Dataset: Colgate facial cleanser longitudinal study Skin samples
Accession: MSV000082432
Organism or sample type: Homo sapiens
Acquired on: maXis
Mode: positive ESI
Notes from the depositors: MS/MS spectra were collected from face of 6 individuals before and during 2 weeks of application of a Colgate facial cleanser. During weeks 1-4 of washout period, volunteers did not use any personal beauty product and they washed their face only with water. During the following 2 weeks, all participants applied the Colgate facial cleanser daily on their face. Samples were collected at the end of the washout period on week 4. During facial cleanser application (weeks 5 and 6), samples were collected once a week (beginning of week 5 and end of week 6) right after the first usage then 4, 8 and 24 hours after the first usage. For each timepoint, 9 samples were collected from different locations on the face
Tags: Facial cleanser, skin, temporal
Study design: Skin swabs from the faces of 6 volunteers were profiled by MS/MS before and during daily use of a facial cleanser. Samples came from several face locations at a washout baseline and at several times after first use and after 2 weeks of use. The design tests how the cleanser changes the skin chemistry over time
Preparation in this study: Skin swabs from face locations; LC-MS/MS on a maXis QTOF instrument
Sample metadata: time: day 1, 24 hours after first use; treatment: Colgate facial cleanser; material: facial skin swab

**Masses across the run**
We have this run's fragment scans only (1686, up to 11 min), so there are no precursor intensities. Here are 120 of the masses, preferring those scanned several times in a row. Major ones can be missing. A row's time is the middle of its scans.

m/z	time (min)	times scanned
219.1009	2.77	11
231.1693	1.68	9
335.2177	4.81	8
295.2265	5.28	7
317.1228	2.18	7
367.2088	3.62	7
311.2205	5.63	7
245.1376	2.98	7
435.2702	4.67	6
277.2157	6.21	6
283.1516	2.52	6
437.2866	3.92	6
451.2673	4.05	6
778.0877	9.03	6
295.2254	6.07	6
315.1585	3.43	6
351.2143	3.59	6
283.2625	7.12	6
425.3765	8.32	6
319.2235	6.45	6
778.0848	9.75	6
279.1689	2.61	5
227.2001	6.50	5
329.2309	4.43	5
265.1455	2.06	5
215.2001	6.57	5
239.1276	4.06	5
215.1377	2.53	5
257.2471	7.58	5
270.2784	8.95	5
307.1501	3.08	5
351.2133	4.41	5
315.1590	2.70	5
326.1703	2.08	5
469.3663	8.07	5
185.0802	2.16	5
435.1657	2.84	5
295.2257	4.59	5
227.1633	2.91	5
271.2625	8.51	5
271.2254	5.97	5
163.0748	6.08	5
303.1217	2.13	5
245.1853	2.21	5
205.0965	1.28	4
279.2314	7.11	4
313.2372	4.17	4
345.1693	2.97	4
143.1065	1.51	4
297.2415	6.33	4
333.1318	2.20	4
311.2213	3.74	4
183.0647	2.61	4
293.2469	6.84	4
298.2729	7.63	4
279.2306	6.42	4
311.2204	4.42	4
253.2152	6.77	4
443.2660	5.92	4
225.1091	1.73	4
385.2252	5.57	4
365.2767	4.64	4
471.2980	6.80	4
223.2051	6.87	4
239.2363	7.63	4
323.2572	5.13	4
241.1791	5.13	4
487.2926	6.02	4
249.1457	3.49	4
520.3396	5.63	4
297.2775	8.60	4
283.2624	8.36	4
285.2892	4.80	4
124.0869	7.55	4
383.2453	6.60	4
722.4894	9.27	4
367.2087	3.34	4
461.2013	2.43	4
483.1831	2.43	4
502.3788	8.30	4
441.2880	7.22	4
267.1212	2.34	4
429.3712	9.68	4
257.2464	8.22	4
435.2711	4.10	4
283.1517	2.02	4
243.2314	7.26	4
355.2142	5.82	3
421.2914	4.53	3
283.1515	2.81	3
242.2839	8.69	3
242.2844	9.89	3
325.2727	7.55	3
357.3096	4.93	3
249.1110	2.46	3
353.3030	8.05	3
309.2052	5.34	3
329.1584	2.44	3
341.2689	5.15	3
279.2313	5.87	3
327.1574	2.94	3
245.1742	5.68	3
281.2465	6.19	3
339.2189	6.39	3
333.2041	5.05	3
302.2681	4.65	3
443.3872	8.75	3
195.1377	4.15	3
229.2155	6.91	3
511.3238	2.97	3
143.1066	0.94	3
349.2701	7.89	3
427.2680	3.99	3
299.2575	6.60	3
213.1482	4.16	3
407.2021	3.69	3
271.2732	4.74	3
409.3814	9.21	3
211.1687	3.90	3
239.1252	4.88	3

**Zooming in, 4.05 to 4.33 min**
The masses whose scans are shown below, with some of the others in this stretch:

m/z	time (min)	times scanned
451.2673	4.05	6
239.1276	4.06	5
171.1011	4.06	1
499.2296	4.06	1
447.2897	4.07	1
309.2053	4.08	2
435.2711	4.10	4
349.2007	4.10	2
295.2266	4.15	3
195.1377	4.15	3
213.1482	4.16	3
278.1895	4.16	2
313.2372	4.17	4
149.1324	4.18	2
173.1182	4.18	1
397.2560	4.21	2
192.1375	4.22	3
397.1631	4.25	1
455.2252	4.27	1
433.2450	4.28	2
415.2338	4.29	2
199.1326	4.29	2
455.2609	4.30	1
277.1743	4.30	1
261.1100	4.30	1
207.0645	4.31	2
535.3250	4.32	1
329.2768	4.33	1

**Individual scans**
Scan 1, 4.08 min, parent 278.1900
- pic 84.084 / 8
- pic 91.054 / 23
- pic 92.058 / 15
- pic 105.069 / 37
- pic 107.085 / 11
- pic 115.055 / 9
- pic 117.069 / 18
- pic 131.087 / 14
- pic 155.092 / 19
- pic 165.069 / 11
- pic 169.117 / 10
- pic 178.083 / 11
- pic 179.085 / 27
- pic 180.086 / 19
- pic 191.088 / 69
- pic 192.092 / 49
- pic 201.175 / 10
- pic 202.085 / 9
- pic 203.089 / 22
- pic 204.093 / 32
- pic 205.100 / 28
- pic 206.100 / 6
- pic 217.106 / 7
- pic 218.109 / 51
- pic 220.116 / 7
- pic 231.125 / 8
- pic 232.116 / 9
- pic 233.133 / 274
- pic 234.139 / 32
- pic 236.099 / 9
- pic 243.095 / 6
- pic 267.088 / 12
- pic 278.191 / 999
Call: Ion formula C20H24N+; adduct and structure open.
Annotated peaks: 91.054: C7H7+ (C13H17N lost); 105.069: C8H9+ (C12H15N lost); 117.069: C9H9+ (C11H15N lost); 179.085: C14H11+ (C6H13N lost); 205.100: C16H13+ (C4H11N lost); 233.133: C18H17+ (C2H7N lost); 278.191: C20H24N+ (precursor)

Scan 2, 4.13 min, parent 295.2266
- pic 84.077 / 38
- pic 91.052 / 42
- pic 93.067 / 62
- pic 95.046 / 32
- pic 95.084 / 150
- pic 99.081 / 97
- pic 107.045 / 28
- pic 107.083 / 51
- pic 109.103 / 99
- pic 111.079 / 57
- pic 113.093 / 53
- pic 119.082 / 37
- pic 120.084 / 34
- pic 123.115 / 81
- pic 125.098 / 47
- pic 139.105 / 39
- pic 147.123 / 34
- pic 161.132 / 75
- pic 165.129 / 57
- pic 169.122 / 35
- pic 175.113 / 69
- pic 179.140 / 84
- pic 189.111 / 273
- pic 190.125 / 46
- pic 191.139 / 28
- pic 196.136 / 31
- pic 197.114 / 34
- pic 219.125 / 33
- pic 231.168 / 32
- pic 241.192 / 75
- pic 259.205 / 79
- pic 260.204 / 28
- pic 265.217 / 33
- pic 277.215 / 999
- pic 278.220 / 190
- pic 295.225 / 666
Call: Probably FA 18:3;O, C18H30O3, as [M+H]+. A better scan would help confirm this.
Annotated peaks: 99.081: C6H11O+ (C12H20O2 lost); 161.132: C12H17+ (C6H14O3 lost); 259.205: C18H27O+ (2 H2O lost); 277.215: C18H29O2+ (H2O lost); 295.225: C18H31O3+ (precursor)

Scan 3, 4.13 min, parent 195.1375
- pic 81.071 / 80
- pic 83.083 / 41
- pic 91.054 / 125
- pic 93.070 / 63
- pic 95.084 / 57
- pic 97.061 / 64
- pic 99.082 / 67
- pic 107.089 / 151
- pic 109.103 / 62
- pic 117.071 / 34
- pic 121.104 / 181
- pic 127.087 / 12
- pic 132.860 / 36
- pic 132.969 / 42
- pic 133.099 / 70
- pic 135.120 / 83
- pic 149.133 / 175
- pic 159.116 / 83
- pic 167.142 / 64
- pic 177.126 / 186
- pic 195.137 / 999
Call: Ion formula C12H19O2+; adduct and structure open. A better scan would help confirm this.
Annotated peaks: 81.071: C6H9+ (C6H10O2 lost); 91.054: C7H7+ (C5H12O2 lost); 93.070: C7H9+ (C5H10O2 lost); 95.084: C7H11+ (C5H8O2 lost); 117.071: C9H9+; 149.133: C11H17+ (CH2O2 lost); 159.116: C12H15+ (2 H2O lost); 167.142: C11H19O+ (CO lost); 177.126: C12H17O+ (H2O lost); 195.137: C12H19O2+ (precursor)

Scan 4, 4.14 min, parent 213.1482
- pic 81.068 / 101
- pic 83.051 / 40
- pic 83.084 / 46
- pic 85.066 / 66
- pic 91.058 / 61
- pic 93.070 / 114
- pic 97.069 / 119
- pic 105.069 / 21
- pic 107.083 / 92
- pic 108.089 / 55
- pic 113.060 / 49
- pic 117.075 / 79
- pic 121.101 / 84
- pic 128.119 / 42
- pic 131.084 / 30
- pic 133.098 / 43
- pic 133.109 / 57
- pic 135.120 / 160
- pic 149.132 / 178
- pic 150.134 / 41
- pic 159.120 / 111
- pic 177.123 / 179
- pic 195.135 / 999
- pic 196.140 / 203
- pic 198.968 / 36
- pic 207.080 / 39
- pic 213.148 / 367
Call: Ion formula C12H21O3+; adduct and structure open. A better scan would help confirm this.

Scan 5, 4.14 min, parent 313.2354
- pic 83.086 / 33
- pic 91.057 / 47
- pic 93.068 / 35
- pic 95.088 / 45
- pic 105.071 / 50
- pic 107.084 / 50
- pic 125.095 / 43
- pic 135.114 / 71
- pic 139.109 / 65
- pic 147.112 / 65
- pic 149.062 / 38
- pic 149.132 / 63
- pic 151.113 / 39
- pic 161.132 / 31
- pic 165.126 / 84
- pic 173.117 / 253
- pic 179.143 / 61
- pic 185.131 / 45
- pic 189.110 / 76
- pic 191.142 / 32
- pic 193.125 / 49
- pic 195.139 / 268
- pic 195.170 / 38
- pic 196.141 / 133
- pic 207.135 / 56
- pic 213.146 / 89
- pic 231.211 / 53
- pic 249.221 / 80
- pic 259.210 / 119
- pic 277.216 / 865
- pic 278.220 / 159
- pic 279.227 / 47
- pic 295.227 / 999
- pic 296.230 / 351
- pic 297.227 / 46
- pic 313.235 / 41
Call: Ion formula C18H33O4+; adduct and structure open.
Annotated peaks: 105.071: C8H9+; 107.084: C8H11+; 125.095: C8H13O+ (C10H20O3 lost); 149.132: C11H17+ (C7H16O4 lost); 173.117: C9H17O3+ (C9H16O lost); 179.143: C12H19O+ (C6H14O3 lost); 189.110: C9H17O4+ (C9H16 lost); 195.139: C12H19O2+ (C6H14O2 lost); 231.211: C17H27+; 249.221: C17H29O+ (CH2O2 + H2O lost); 277.216: C18H29O2+ (2 H2O lost); 295.227: C18H31O3+ (H2O lost); 313.235: C18H33O4+ (precursor)

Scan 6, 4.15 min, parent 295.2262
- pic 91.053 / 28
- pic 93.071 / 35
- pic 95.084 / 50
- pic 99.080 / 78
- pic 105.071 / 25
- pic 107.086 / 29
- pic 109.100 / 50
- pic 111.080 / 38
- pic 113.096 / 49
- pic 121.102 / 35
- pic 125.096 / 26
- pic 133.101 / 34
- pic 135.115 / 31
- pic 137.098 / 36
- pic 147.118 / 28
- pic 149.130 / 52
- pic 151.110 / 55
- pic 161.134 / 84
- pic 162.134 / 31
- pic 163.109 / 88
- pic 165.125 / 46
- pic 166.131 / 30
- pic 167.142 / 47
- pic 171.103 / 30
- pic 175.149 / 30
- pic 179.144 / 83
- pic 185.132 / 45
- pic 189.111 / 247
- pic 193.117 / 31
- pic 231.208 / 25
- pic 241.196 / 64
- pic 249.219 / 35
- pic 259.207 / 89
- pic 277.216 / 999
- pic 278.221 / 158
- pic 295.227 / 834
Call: Ion formula C18H31O3+; adduct and structure open.
Annotated peaks: 95.084: C7H11+; 99.080: C6H11O+ (C12H20O2 lost); 109.100: C8H13+ (C10H18O3 lost); 113.096: C7H13O+ (C11H18O2 lost); 151.110: C10H15O+ (C8H16O2 lost); 167.142: C11H19O+ (C7H12O2 lost); 179.144: C12H19O+ (C6H12O2 lost); 241.196: C18H25+ (3 H2O lost); 259.207: C18H27O+ (2 H2O lost); 277.216: C18H29O2+ (H2O lost); 295.227: C18H31O3+ (precursor)

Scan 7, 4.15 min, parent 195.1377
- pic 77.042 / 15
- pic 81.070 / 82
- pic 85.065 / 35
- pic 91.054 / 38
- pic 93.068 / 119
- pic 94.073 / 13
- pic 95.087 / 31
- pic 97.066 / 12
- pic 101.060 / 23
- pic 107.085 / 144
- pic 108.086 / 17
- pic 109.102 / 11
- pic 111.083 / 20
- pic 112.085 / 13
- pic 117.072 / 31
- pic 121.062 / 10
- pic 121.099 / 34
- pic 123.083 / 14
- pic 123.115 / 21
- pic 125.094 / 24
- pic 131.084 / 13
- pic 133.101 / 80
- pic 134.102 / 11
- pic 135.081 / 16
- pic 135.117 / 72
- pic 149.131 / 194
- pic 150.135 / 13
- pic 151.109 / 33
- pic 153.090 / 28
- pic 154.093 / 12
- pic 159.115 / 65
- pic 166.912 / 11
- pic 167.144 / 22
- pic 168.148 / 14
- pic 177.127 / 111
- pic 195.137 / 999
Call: Ion formula C12H19O2+; adduct and structure open.
Annotated peaks: 81.070: C6H9+ (C6H10O2 lost); 85.065: C5H9O+ (C7H10O lost); 91.054: C7H7+ (C5H12O2 lost); 97.066: C6H9O+ (C6H10O lost); 101.060: C5H9O2+ (C7H10 lost); 107.085: C8H11+ (C4H8O2 lost); 109.102: C8H13+ (C4H6O2 lost); 123.115: C9H15+ (C3H4O2 lost); 131.084: C10H11+; 133.101: C10H13+ (C2H6O2 lost); 135.081: C9H11O+ (C3H8O lost); 135.117: C10H15+ (C2H4O2 lost); 149.131: C11H17+ (CH2O2 lost); 153.090: C9H13O2+ (C3H6 lost); 167.144: C11H19O+ (CO lost); 177.127: C12H17O+ (H2O lost); 195.137: C12H19O2+ (precursor)

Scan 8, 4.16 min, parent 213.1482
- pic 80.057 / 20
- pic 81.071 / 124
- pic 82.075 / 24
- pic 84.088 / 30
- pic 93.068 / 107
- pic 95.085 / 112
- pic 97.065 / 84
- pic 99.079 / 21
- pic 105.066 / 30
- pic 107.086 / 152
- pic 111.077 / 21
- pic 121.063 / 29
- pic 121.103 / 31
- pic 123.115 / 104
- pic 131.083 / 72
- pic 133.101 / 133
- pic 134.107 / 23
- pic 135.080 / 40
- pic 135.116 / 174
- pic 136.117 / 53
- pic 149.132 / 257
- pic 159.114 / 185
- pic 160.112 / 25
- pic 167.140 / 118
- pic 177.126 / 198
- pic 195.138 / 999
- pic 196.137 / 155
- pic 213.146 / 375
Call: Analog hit: Loliolide | CC1(C)CC(O)CC2(C)OC(=O)C=C12 | [M+H]+ | delta +16.0313 | +CH4. (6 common, 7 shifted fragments) Ion C12H21O3+, neutral C12H20O3. Treat the relationship as a lead only.
Annotated peaks: 81.071: C6H9+ (C6H12O3 lost); 95.085: C7H11+ (C5H10O3 lost); 99.079: C6H11O+ (C6H10O2 lost); 107.086: C8H11+ (C4H10O3 lost); 133.101: C10H13+; 135.080: C9H11O+; 135.116: C10H15+ (C2H6O3 lost); 149.132: C11H17+ (CH2O2 + H2O lost); 177.126: C12H17O+ (2 H2O lost); 195.138: C12H19O2+ (H2O lost); 213.146: C12H21O3+ (precursor)

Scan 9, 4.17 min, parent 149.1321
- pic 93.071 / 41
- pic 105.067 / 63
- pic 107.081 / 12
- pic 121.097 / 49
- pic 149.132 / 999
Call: Ion formula C11H17+; adduct and structure open. A better scan would help confirm this.

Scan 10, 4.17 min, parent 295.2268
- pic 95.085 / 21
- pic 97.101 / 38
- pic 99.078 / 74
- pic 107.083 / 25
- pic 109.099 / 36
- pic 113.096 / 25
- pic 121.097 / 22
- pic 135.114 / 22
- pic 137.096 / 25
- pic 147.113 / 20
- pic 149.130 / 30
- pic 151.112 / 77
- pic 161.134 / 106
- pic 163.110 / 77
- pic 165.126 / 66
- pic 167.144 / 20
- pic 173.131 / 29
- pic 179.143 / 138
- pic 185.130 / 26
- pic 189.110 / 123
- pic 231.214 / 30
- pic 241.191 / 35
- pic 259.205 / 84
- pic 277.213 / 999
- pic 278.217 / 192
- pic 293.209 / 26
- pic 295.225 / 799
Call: Ion formula C18H31O3+; adduct and structure open. A better scan would help confirm this.

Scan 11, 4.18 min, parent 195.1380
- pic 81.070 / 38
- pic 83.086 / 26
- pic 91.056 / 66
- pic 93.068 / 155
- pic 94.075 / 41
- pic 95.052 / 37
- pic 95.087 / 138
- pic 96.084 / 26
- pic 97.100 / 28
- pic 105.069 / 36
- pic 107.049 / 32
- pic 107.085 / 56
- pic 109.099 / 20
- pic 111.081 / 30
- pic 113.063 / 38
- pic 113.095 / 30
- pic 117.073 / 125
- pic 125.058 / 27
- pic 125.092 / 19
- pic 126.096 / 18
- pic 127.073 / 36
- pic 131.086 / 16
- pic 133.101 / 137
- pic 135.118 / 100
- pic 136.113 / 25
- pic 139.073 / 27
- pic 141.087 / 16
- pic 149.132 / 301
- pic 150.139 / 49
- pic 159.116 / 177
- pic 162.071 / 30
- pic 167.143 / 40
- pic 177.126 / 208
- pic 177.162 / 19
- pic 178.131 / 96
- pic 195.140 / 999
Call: Comes out with scan 8, and together they fit one molecule, C12H20O3, as [M+H]+ there and [M+H-H2O]+ here. Without that clue: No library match. Tentative formulas, best first: C12H19O2+ 0.80. Assuming C12H19O2+: assigned product ions: 177.126 C12H17O+, 167.143 C11H19O+, 159.116 C12H15+, 149.132 C11H17+, 133.101 C10H13+, 131.086 C10H11+, 113.095 C7H13O+, 111.081 C7H11O+, 107.085 C8H11+, 107.049 C7H7O+, 105.069 C8H9+, 97.100 C7H13+, 83.086 C6H11+, 81.070 C6H9+. Neutral losses: CO to 167.143, 2 H2O to 159.116, CH2O2 to 149.132, C2H4O2 to 135.118.

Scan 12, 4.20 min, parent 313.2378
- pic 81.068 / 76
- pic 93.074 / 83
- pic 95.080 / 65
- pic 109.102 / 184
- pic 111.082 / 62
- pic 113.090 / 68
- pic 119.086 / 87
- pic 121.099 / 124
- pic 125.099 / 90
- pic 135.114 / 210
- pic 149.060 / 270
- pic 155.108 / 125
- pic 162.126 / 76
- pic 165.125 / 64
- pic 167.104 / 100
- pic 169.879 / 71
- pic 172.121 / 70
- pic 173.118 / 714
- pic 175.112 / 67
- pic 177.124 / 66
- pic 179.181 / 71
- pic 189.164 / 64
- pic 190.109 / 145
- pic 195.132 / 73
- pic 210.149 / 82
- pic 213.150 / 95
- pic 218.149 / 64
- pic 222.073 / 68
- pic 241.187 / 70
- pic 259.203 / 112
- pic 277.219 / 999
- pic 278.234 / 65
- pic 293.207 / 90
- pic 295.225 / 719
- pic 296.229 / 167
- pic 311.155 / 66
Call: Ion formula probably C18H33O4+.
Annotated peaks: 109.102: C8H13+; 119.086: C9H11+; 149.060: C9H9O2+; 173.118: C9H17O3+ (C9H16O lost); 213.150: C12H21O3+ (C6H12O lost); 259.203: C18H27O+ (3 H2O lost); 295.225: C18H31O3+ (H2O lost)

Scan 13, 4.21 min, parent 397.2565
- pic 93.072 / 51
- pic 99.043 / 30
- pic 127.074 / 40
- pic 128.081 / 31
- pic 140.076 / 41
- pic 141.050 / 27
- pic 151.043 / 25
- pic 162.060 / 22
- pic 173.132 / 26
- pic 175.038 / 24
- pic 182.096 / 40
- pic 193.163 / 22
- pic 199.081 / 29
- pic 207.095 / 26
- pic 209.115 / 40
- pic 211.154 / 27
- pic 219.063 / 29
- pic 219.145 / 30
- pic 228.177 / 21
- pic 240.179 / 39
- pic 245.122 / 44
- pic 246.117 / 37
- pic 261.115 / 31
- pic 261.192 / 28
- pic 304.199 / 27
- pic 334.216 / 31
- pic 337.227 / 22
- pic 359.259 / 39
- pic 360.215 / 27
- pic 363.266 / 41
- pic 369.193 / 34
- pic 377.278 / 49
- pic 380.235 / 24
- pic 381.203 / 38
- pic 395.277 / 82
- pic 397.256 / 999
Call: Ion formula probably C20H38NaO6+. This ion alone may not settle the call.

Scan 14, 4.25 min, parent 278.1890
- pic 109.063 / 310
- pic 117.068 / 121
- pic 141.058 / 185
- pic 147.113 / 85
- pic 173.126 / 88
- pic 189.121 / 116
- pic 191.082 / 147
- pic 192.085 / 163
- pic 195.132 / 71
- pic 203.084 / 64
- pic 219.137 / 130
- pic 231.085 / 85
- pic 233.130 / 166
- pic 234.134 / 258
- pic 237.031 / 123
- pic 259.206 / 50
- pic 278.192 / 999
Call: Ion formula C20H24N+; adduct and structure open. A better scan would help confirm this.

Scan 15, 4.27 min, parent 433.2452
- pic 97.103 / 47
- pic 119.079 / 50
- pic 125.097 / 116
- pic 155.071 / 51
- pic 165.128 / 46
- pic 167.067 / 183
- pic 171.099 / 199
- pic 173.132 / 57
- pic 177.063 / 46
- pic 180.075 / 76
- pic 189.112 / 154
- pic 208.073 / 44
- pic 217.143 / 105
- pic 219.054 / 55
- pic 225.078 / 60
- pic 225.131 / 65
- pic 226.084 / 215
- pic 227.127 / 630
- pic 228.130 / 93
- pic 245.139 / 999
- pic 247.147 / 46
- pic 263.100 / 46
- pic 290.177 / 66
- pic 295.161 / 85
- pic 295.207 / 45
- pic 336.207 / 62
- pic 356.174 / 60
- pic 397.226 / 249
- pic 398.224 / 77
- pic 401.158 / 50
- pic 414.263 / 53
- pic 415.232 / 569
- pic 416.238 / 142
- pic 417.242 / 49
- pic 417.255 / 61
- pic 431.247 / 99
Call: Ion formula probably C21H37O9+.
Annotated peaks: 155.071: C8H11O3+; 165.128: C11H17O+; 173.132: C13H17+; 189.112: C9H17O4+; 217.143: C11H21O4+; 227.127: C12H19O4+; 245.139: C12H21O5+ (C9H16O4 lost); 415.232: C21H35O8+ (H2O lost)

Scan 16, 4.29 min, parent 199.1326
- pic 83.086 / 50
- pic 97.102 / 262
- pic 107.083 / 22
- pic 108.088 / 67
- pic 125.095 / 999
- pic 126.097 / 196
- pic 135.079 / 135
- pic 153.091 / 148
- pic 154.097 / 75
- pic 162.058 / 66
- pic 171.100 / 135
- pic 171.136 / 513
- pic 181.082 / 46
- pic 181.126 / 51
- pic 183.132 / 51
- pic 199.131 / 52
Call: Ion formula C11H19O3+; adduct and structure open.
Annotated peaks: 83.086: C6H11+ (C5H8O3 lost); 97.102: C7H13+ (C4H6O3 lost); 125.095: C8H13O+ (C3H6O2 lost); 153.091: C9H13O2+ (C2H6O lost); 171.100: C9H15O3+ (C2H4 lost); 171.136: C10H19O2+ (CO lost); 199.131: C11H19O3+ (precursor)

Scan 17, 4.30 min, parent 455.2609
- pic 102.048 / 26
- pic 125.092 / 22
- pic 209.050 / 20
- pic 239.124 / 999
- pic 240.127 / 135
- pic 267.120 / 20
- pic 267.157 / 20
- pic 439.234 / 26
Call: Ion formula C22H40NaO8+; adduct and structure open.
Annotated peaks: 239.124: C11H20NaO4+

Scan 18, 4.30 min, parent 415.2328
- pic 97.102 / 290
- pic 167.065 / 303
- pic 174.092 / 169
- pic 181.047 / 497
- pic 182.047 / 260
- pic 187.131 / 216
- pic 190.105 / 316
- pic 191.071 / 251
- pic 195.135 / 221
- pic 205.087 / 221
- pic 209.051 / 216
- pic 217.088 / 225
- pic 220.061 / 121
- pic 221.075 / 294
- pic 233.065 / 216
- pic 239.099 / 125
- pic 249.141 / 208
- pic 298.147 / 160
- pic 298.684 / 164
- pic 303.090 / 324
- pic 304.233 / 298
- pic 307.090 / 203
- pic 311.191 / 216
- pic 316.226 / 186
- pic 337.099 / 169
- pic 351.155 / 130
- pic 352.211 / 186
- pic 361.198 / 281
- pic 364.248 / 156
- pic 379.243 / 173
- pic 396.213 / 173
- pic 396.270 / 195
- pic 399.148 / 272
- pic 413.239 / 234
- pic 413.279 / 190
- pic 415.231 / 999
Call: Ion formula probably C21H35O8+. This ion alone may not settle the call. Much of the strong signal is not assigned to this ion.

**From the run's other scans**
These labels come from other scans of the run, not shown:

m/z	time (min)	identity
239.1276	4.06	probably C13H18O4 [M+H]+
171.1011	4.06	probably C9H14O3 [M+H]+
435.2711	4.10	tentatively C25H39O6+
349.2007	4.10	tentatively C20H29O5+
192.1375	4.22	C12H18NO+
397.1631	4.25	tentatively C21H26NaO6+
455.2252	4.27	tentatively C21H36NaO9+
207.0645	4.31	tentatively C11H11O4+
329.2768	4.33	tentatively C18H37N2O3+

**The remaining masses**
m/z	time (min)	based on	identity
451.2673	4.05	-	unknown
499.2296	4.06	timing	probably [2M+Na]+ of the molecule that gives 239.1276 (C13H18O4)
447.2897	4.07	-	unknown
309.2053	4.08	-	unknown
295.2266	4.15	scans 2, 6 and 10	likely FA 18:3;O, C18H30O3 [M+H]+
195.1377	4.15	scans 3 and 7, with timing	probably [M+H-H2O]+ of the molecule that gives 213.1482 (C12H20O3)
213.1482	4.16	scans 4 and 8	probably C12H20O3 [M+H]+
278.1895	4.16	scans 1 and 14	C20H24N+
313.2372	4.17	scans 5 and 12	C18H33O4+
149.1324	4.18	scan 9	probably C11H17+
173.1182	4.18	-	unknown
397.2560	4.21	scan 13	tentatively C20H38NaO6+
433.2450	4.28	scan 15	tentatively C21H37O9+
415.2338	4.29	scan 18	tentatively C21H35O8+ (the spectrum may be mixed)
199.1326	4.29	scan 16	C11H19O3+
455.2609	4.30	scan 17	C22H40NaO8+
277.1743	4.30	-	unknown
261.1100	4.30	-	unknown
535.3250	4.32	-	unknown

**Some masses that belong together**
- At 4.06 min, 2 masses probably come from one molecule, C13H18O4: 239.1276 [M+H]+ and 499.2296 [2M+Na]+.
- At 4.16 min, 2 masses probably come from one molecule, C12H20O3: 213.1482 [M+H]+ and 195.1377 [M+H-H2O]+.